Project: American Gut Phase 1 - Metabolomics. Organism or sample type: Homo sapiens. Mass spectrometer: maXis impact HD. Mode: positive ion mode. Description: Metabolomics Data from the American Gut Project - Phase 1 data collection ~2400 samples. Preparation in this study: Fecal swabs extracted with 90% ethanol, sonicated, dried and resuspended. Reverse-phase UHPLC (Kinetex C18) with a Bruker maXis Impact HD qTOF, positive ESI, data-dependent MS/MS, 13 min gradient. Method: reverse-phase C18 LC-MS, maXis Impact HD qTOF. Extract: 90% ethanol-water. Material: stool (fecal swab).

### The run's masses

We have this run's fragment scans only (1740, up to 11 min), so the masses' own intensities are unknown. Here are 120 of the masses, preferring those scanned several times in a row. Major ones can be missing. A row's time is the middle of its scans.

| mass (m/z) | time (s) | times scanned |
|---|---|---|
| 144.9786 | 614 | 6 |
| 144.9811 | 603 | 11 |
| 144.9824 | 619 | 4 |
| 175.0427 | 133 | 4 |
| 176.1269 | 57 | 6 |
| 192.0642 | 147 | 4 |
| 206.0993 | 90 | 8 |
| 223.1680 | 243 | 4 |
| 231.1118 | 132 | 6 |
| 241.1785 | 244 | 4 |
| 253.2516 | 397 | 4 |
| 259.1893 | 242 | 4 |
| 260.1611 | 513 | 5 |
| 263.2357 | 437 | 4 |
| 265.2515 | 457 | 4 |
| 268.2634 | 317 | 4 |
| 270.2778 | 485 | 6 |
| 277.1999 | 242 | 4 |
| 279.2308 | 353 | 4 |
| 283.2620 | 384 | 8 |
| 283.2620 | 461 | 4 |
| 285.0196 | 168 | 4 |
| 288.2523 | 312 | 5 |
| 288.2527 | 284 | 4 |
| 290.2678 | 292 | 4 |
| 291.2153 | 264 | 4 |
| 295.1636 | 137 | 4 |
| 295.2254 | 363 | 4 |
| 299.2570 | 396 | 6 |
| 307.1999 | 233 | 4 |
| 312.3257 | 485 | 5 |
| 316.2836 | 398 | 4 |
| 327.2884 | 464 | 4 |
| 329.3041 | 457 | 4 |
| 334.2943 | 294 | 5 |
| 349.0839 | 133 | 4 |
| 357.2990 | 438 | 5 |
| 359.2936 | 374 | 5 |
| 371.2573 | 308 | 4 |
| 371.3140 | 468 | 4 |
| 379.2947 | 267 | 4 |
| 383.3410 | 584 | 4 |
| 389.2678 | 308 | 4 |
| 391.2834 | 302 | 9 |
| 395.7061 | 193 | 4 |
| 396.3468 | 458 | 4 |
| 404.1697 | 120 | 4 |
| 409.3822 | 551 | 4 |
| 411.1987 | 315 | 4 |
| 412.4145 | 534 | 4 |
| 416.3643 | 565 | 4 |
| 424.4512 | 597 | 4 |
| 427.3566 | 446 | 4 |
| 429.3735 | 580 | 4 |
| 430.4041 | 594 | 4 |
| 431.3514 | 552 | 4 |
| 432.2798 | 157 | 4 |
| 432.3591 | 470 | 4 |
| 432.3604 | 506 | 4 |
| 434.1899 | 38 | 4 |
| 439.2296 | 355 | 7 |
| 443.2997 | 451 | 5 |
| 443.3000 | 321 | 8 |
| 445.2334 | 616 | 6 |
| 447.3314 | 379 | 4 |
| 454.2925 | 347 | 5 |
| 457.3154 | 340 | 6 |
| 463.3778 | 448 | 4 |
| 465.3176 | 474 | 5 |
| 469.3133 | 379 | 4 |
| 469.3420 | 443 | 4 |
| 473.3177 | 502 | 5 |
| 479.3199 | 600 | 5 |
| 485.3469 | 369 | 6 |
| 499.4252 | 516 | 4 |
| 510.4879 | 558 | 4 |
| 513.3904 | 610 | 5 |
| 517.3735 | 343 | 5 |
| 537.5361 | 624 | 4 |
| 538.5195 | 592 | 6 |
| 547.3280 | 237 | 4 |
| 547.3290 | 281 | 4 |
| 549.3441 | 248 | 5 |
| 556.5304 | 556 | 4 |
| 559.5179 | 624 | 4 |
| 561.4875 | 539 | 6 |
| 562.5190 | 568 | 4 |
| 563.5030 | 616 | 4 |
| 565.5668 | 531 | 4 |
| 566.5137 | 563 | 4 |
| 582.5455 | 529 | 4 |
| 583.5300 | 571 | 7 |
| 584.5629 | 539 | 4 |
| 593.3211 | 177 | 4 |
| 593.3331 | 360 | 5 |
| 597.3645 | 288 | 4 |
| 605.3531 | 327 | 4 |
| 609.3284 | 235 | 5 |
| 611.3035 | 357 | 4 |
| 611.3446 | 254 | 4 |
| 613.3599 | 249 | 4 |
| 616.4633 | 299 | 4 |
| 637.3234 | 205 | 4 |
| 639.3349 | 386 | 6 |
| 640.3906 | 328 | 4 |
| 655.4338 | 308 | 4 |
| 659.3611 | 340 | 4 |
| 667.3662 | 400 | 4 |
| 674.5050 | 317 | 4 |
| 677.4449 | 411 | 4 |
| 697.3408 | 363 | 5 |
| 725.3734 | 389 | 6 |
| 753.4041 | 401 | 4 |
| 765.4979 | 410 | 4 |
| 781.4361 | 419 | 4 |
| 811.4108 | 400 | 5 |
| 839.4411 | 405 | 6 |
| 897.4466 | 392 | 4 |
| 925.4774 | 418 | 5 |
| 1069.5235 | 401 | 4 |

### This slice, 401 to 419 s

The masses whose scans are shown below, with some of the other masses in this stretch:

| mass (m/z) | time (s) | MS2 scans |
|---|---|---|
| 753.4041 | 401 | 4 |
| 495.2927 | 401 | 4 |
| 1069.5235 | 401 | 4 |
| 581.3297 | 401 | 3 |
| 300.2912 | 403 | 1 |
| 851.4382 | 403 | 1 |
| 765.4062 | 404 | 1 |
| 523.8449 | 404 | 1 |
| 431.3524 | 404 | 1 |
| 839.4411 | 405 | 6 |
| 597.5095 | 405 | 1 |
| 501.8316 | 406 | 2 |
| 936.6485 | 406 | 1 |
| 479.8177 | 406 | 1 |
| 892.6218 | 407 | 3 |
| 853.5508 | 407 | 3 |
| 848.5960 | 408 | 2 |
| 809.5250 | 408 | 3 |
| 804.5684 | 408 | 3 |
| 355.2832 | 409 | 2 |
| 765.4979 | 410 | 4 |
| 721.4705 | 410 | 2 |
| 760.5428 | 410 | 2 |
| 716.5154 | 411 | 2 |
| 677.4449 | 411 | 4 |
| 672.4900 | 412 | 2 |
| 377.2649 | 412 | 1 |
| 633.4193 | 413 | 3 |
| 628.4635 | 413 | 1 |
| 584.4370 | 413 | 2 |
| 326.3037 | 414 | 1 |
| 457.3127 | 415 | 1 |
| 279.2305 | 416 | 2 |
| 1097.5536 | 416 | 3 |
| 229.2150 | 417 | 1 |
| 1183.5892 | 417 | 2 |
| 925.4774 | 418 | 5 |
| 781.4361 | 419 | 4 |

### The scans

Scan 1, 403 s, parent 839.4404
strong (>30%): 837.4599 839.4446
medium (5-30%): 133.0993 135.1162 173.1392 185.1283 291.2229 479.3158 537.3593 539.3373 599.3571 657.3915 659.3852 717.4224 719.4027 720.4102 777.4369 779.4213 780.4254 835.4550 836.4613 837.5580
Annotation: By mass alone: 135.1162 C10H15+.

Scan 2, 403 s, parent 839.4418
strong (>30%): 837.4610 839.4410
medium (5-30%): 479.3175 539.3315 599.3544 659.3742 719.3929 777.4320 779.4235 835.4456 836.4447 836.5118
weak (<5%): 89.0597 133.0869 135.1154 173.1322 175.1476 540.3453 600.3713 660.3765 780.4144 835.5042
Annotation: Ion formula probably C41H68NaO16+. This scan alone may not settle the call.

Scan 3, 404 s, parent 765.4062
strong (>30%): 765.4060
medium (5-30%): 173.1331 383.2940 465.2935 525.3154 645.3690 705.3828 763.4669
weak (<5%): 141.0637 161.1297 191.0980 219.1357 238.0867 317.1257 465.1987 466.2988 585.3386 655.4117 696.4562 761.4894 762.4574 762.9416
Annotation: Mass differences fit C2H4O2 to 705.3828, C6H12O6 to 585.3386.

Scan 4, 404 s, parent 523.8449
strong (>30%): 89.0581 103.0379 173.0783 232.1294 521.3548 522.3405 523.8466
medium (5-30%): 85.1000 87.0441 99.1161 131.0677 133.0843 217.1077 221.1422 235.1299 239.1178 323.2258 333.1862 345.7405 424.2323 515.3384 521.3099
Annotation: By mass alone: 103.0379 C4H7O3+, 99.1161 C7H15+, 89.0581 C4H9O2+, 87.0441 C4H7O2+, 85.1000 C6H13+.

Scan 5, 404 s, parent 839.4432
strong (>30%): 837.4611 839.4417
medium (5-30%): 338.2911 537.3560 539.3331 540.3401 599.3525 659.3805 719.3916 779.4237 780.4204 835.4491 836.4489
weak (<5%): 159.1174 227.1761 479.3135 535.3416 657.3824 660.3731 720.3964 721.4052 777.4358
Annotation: Mass differences fit C2H4O2 to 779.4237, C6H12O6 to 659.3805.

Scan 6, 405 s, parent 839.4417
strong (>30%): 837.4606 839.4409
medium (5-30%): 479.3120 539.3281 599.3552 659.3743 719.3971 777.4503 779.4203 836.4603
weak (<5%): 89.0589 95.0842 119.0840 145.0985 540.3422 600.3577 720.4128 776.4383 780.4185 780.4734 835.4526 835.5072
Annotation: Ion formula probably C41H68NaO16+. This scan alone may not settle the call.

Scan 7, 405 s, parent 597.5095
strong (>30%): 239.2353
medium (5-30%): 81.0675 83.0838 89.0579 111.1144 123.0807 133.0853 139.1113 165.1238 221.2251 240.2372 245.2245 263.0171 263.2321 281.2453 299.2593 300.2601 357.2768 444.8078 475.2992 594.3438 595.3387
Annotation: Ion formula probably C36H69O6+. This scan alone may not settle the call.
Annotated peaks: 83.0838 C6H11+ | 123.0807 C8H11O+ | 139.1113 C9H15O+ | 221.2251 C16H29+ | 239.2353 C16H31O+ | 245.2245 C18H29+ | 281.2453 C18H33O2+

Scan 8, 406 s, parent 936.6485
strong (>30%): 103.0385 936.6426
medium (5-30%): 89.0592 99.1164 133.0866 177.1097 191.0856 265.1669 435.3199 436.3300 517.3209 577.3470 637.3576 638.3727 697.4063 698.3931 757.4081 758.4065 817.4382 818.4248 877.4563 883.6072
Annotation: By mass alone: 103.0385 C4H7O3+, 99.1164 C7H15+, 89.0592 C4H9O2+.

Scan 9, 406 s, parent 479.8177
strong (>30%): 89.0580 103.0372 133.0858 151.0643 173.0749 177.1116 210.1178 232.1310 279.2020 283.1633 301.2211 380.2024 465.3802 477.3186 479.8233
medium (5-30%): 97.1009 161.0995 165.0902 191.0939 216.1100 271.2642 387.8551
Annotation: By mass alone: 103.0372 C4H7O3+, 97.1009 C7H13+, 89.0580 C4H9O2+.

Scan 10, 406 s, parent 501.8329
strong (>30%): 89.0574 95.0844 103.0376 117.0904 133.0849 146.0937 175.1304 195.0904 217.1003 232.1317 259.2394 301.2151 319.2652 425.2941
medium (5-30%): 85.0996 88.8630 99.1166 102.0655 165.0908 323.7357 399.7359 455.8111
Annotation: By mass alone: 103.0376 C4H7O3+, 99.1166 C7H15+, 95.0844 C7H11+, 85.0996 C6H13+.

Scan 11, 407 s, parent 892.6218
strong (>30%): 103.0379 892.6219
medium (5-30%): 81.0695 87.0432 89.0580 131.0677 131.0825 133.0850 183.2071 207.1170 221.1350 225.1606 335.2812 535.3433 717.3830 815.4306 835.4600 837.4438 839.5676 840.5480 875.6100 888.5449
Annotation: By mass alone: 103.0379 C4H7O3+, 89.0580 C4H9O2+, 87.0432 C4H7O2+, 81.0695 C6H9+.

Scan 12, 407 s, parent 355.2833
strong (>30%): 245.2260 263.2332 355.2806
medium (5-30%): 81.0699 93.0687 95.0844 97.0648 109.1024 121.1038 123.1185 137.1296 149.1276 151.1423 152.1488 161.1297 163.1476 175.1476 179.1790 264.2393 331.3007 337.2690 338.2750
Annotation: [M+H]+ of C21H38O4. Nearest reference: MG 18:2; the fit is partial.
Annotated peaks: 81.0699 C6H9+ | 93.0687 C7H9+ | 95.0844 C7H11+ | 97.0648 C6H9O+ | 163.1476 C12H19+ | 175.1476 C13H19+ | 179.1790 C13H23+ | 245.2260 C18H29+ | 263.2332 C18H31O+ (loss of C3H8O3) | 337.2690 C21H37O3+ (loss of H2O) | 355.2806 C21H39O4+ (precursor)

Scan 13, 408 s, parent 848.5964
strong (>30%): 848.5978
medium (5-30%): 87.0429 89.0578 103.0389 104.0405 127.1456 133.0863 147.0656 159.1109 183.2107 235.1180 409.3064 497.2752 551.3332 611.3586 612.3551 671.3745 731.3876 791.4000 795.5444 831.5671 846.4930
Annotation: Mass differences fit NH3 to 831.5671. By mass alone: 103.0389 C4H7O3+, 89.0578 C4H9O2+, 87.0429 C4H7O2+.

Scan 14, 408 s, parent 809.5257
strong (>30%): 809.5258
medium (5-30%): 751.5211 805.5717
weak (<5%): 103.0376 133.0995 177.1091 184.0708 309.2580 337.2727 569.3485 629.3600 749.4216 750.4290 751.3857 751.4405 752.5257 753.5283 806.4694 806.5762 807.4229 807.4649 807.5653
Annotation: By mass alone: 103.0376 C4H7O3+.

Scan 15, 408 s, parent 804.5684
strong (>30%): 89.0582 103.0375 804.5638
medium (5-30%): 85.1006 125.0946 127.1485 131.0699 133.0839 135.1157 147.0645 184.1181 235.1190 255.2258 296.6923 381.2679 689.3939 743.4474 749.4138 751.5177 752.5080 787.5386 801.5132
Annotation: Ion formula probably C39H82NO15+. This scan alone may not settle the call.
Annotated peaks: 85.1006 C6H13+ | 89.0582 C4H9O2+ | 103.0375 C4H7O3+ | 125.0946 C8H13O+ | 131.0699 C6H11O3+ | 133.0839 C6H13O3+ | 135.1157 C10H15+ | 147.0645 C6H11O4+ | 751.5177 C39H75O13+ (loss of 2 H2O + NH3) | 752.5080 C38H74NO13+ | 787.5386 C39H79O15+ (loss of NH3) | 804.5638 C39H82NO15+ (precursor)

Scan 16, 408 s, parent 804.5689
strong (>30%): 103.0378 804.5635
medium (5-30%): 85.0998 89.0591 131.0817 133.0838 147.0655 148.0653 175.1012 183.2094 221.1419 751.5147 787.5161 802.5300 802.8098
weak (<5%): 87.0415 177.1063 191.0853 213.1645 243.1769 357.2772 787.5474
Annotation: Tentatively CCCCCCCCCCCCCOCCOCCOCCOCCOCCOCCOCCOCCOCCOCCOCCOCCOCC(=O)O or a related isomer (C39H78O15, [M+NH4]+). This scan alone may not settle the call.
Annotated peaks: 85.0998 C6H13+ | 89.0591 C4H9O2+ | 103.0378 C4H7O3+ | 133.0838 C6H13O3+ | 183.2094 C13H27+ | 191.0853 C15H11+ | 357.2772 C24H37O2+ | 751.5147 C39H75O13+ (loss of 2 H2O + NH3) | 804.5635 C39H82NO15+ (precursor)

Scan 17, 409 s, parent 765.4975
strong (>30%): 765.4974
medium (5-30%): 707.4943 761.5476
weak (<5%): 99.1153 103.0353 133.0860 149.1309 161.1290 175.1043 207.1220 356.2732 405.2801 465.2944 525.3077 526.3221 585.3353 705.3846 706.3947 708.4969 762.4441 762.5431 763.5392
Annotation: Ion formula probably C37H74NaO14+. Another ion of the same compound would help confirm this.

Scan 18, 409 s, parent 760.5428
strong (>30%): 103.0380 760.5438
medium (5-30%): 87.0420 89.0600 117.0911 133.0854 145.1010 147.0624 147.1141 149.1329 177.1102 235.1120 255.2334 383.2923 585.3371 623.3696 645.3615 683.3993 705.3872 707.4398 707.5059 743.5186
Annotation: By mass alone: 145.1010 C11H13+, 117.0911 C6H13O2+, 103.0380 C4H7O3+, 89.0600 C4H9O2+.

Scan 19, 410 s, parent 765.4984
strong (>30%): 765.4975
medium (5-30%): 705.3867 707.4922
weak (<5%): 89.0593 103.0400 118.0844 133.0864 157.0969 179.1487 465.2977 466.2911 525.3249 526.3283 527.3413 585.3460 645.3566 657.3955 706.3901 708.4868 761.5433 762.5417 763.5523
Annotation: Ion formula probably C37H74NaO14+. Another ion of the same compound would help confirm this.

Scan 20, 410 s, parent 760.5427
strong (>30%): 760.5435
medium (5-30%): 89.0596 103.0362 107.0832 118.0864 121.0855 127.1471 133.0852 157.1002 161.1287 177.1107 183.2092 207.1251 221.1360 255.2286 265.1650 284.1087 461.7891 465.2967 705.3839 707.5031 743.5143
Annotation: Mass differences fit NH3 to 743.5143. By mass alone: 157.1002 C12H13+, 127.1471 C9H19+, 121.0855 C5H13O3+, 118.0864 C5H12NO2+, 89.0596 C4H9O2+.

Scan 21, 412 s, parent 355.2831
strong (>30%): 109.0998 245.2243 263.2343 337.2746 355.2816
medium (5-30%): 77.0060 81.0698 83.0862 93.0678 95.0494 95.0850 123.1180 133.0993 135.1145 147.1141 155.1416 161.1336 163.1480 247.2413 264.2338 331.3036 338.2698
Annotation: Likely formula C21H38O4 ([M+H]+, ion C21H39O4+).
Annotated peaks: 81.0698 C6H9+ | 95.0494 C6H7O+ | 95.0850 C7H11+ | 109.0998 C8H13+ | 133.0993 C10H13+ | 135.1145 C10H15+ | 155.1416 C10H19O+ | 163.1480 C12H19+ | 245.2243 C18H29+ | 247.2413 C18H31+ | 263.2343 C18H31O+ (loss of C3H8O3) | 355.2816 C21H39O4+ (precursor)

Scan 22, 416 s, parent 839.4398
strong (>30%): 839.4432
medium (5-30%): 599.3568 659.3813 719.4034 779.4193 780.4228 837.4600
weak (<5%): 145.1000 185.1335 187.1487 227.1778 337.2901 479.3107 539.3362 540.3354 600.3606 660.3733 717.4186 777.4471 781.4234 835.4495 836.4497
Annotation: Mass differences fit C2H4O2 to 779.4193. By mass alone: 145.1000 C11H13+.

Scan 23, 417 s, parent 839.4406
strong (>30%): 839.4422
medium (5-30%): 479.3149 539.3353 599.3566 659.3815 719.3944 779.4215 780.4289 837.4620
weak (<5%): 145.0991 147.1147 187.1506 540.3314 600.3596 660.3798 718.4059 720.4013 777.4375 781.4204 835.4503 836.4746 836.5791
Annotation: No annotation.

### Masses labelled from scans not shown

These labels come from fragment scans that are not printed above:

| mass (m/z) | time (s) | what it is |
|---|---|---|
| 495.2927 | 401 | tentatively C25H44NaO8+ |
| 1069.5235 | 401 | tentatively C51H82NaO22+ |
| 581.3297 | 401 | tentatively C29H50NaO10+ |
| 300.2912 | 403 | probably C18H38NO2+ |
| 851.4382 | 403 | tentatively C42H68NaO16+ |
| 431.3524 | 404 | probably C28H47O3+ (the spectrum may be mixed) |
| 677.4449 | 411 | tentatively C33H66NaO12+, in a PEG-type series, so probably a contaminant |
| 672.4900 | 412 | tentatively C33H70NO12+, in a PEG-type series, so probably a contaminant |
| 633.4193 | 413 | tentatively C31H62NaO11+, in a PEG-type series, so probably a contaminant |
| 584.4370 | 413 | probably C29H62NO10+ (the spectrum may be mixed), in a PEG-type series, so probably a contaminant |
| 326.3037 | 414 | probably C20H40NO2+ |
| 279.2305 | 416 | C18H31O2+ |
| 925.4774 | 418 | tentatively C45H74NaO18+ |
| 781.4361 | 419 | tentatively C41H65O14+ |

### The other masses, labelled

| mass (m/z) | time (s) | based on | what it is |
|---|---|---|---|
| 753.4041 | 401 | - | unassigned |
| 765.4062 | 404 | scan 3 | unassigned |
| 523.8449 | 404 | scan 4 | unassigned |
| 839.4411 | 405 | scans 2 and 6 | tentatively C41H68NaO16+ |
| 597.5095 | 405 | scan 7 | tentatively C36H69O6+ |
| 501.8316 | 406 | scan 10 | unassigned |
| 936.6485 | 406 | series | likely an ethoxylated polymer, in a series 44.026 Da apart in neutral mass |
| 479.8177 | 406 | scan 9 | unassigned |
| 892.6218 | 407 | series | likely an ethoxylated polymer, in a series 44.026 Da apart in neutral mass |
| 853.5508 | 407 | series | likely an ethoxylated polymer, in a series 44.026 Da apart in neutral mass |
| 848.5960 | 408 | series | likely an ethoxylated polymer, in a series 44.026 Da apart in neutral mass |
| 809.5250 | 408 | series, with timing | probably [M+Na]+ of the molecule that gives 804.5684 (C39H78O15), usually a lab contaminant |
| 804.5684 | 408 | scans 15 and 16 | tentatively CCCCCCCCCCCCCOCCOCCOCCOCCOCCOCCOCCOCCOCCOCCOCCOCCOCC(=O)O or an isomer, C39H78O15 [M+NH4]+, usually a lab contaminant |
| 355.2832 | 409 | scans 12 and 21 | tentatively MG 18:2 or an isomer, C21H38O4 [M+H]+ |
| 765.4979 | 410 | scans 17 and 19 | tentatively C37H74NaO14+, in a PEG-type series, so probably a contaminant |
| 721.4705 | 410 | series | likely an ethoxylated polymer, in a series 44.026 Da apart in neutral mass |
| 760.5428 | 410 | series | likely an ethoxylated polymer, in a series 44.026 Da apart in neutral mass |
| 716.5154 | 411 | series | likely an ethoxylated polymer, in a series 44.026 Da apart in neutral mass |
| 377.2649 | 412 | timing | probably [M+Na]+ of the molecule that gives 355.2832 (tentatively MG 18:2 or an isomer) |
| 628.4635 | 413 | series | likely an ethoxylated polymer, in a series 44.026 Da apart in neutral mass |
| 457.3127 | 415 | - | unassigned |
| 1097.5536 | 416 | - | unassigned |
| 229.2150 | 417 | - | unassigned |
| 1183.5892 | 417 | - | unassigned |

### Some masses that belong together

- At 408 s, 2 masses probably come from one molecule, tentatively CCCCCCCCCCCCCOCCOCCOCCOCCOCCOCCOCCOCCOCCOCCOCCOCCOCC(=O)O or an isomer (C39H78O15), usually a lab contaminant: 804.5684 [M+NH4]+ and 809.5250 [M+Na]+.
- At 409 s, 2 masses probably come from one molecule, tentatively MG 18:2 or an isomer (C21H38O4): 355.2832 [M+H]+ and 377.2649 [M+Na]+.